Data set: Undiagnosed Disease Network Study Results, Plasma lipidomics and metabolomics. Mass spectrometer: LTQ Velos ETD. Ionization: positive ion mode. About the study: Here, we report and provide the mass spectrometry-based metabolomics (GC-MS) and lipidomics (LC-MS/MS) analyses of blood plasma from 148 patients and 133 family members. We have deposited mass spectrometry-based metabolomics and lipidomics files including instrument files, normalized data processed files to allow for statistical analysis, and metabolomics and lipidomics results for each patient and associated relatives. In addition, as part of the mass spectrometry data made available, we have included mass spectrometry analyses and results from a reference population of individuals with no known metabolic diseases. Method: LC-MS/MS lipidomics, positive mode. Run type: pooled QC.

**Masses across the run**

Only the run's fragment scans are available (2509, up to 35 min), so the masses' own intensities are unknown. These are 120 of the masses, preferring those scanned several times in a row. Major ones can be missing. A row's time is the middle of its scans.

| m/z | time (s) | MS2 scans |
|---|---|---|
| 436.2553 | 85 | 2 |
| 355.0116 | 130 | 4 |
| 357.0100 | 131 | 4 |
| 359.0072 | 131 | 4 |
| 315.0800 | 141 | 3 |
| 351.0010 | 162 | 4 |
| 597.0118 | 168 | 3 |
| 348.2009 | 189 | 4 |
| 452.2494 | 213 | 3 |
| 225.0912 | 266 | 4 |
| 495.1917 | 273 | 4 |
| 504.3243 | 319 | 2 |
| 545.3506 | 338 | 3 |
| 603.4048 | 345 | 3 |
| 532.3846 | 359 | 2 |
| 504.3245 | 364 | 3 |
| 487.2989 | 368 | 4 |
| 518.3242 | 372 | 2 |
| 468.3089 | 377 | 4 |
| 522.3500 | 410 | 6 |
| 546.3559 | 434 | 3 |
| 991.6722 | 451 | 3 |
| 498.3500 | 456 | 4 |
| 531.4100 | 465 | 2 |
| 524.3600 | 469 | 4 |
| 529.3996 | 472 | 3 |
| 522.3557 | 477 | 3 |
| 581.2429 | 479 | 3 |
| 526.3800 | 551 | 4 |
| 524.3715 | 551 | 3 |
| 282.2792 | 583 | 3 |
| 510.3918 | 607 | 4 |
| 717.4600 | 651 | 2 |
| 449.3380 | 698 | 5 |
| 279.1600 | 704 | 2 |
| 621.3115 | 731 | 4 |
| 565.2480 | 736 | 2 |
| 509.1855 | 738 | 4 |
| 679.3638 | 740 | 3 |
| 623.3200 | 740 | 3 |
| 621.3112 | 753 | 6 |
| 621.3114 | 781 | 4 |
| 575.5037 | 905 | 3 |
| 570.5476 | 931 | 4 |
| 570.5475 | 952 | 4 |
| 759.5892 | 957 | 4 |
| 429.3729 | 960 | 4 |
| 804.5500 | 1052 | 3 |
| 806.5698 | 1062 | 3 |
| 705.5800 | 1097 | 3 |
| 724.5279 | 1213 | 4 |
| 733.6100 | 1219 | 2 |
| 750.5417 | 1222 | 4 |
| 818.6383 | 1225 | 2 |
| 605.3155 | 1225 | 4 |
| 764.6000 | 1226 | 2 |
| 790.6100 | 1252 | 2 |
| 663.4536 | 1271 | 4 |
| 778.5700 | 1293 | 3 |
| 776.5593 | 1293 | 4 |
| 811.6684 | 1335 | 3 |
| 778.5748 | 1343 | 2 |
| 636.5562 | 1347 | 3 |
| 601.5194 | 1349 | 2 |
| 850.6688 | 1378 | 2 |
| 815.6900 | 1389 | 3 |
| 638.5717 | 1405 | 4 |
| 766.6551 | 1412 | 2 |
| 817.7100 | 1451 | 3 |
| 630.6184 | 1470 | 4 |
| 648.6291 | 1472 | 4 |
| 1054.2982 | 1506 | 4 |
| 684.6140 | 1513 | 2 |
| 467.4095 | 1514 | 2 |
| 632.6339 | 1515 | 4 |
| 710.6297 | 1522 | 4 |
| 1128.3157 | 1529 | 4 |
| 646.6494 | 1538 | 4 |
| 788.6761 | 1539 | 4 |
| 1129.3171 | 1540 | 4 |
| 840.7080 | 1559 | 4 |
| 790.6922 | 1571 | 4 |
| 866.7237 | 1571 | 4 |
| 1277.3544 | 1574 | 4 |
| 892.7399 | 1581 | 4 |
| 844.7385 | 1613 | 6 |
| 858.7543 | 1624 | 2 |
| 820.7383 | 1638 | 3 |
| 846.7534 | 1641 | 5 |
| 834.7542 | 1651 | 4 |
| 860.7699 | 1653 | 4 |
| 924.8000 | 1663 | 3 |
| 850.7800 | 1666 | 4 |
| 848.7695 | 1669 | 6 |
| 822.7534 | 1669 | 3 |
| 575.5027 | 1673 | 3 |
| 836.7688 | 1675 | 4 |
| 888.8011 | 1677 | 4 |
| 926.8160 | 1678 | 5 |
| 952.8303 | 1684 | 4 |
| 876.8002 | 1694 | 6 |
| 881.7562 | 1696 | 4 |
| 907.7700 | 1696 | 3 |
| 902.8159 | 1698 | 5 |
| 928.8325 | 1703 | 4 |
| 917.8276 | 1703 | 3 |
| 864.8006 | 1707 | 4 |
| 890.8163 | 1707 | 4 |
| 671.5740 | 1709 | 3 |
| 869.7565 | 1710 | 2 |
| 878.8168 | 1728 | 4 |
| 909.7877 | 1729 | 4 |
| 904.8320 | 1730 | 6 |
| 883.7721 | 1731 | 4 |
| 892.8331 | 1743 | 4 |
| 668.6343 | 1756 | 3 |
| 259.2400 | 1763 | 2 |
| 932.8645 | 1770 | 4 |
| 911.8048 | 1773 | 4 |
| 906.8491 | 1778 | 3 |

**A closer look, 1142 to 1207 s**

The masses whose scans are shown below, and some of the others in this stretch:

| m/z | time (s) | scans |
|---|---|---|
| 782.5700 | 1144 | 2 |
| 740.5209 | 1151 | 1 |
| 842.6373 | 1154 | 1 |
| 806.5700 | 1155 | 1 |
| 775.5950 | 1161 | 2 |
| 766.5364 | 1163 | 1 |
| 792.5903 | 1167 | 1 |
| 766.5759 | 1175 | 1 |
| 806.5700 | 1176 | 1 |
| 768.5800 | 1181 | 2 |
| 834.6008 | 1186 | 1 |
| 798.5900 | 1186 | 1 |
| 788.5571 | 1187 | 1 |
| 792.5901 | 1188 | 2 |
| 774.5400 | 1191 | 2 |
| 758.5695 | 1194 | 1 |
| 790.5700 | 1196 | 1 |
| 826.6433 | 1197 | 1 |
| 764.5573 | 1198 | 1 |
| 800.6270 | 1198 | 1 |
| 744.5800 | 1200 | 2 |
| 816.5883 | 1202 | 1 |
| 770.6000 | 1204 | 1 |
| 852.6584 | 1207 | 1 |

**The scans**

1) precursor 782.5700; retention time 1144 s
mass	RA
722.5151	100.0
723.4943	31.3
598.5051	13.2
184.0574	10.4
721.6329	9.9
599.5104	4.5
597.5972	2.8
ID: Probably PC 36:4, C44H80NO8P, as [M+H]+. Estimated probability 0.86.

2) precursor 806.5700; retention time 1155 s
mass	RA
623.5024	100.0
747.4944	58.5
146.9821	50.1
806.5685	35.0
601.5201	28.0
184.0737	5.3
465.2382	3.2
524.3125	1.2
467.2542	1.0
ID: Probably PC 36:3, C44H82NO8P, as [M+Na]+. Estimated probability 0.84.

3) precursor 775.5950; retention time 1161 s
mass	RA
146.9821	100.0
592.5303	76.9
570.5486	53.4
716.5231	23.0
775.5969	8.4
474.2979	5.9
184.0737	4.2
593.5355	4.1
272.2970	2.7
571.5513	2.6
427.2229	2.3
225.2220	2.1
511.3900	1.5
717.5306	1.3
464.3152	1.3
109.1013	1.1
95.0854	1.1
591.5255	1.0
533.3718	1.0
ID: Best ion formula, uncertain: C42H84N2O8P+. A better scan would help confirm this. Estimated probability 0.80.

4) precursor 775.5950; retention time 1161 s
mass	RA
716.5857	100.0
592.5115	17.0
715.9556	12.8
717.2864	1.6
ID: Probably PC 34:2, C42H80NO8P, as [M+NH4]+. Estimated probability 0.80.

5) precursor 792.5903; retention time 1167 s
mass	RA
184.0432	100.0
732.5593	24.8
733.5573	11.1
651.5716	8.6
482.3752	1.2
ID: Best ion formula, uncertain: C46H83NO7P+. A better scan would help confirm this. Estimated probability 0.77.

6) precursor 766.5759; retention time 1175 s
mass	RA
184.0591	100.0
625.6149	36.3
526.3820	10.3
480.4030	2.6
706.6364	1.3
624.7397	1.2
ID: Best ion formula, uncertain: C44H81NO7P+. A better scan would help confirm this.

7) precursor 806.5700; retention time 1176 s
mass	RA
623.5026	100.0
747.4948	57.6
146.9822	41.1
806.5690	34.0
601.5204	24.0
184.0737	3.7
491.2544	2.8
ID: Probably PC 36:3, C44H82NO8P, as [M+Na]+. Estimated probability 0.84.

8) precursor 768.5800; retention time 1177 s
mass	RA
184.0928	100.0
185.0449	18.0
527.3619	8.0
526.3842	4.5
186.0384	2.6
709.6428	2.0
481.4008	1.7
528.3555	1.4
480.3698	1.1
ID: Best ion formula, uncertain: C44H81NO7P+. What was isolated is the M+2 isotope of that ion.

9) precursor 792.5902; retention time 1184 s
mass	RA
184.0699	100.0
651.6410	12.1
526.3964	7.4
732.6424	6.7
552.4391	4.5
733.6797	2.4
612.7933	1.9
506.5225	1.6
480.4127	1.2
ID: Best ion formula, uncertain: C46H83NO7P+.

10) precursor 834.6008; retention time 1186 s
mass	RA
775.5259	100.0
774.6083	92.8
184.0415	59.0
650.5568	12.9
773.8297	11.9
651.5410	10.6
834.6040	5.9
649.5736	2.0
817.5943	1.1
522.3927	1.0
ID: Best ion formula, uncertain: C48H85NO8P+. A better scan would help confirm this.

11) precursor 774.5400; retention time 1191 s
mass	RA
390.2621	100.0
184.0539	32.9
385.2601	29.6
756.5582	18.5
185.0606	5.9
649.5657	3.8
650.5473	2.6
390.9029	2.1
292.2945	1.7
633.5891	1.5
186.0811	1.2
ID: Best ion formula, uncertain: C45H77NO7P+. A better scan would help confirm this.

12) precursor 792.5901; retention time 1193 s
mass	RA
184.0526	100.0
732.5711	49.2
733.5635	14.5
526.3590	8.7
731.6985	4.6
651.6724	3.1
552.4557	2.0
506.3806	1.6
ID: Probably PC 38:4, C46H84NO8P, as [M+H-H2O]+. Estimated probability 0.78.

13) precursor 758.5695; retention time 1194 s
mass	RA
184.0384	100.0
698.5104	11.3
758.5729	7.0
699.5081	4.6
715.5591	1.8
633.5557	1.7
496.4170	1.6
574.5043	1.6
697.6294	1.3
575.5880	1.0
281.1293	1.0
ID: Best ion formula, uncertain: C42H81NO8P+. A better scan would help confirm this.

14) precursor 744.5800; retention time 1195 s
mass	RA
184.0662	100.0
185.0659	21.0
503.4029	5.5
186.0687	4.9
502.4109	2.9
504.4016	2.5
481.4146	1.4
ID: Best ion formula, uncertain: C42H81NO7P+. What was isolated is the M+2 isotope of that ion.

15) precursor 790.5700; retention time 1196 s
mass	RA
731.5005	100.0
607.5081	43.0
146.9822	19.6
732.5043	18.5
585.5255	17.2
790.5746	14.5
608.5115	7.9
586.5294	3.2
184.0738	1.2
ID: Likely formula C44H82NO7P ([M+Na]+, ion C44H82NNaO7P+). Estimated probability 0.74. Class: Glycerophospholipids.

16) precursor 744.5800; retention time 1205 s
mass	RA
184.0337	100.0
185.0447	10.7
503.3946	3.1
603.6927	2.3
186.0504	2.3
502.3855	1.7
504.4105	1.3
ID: Best ion formula, uncertain: C42H81NO7P+. What was isolated is the M+2 isotope of that ion.

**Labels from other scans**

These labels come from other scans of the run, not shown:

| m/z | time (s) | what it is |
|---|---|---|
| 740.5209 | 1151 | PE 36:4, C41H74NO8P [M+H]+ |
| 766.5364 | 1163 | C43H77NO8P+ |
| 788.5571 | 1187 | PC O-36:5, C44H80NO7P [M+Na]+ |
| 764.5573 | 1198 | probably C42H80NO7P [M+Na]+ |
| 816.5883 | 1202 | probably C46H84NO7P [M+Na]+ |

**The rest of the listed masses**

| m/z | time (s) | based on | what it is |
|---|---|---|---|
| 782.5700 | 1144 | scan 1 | likely PC 36:4, C44H80NO8P [M+H]+ |
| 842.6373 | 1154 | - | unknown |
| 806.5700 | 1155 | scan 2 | likely PC 36:3, C44H82NO8P [M+Na]+ |
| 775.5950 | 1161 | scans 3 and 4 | likely PC 34:2, C42H80NO8P [M+NH4]+ |
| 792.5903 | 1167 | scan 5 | tentatively C46H83NO7P+ |
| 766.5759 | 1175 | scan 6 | tentatively C44H81NO7P+ |
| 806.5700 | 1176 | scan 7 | likely PC 36:3, C44H82NO8P [M+Na]+ |
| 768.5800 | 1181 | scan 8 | perhaps an isotope peak of C44H81NO7P+ |
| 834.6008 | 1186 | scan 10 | tentatively C48H85NO8P+ |
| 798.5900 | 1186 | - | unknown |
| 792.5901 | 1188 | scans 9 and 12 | likely PC 38:4, C46H84NO8P [M+H-H2O]+ |
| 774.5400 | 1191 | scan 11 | tentatively C45H77NO7P+ |
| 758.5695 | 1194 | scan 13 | tentatively C42H81NO8P+ |
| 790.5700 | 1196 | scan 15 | probably C44H82NO7P [M+Na]+ |
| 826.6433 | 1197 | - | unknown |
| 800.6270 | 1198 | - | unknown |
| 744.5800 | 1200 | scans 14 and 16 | perhaps an isotope peak of C42H81NO7P+ |
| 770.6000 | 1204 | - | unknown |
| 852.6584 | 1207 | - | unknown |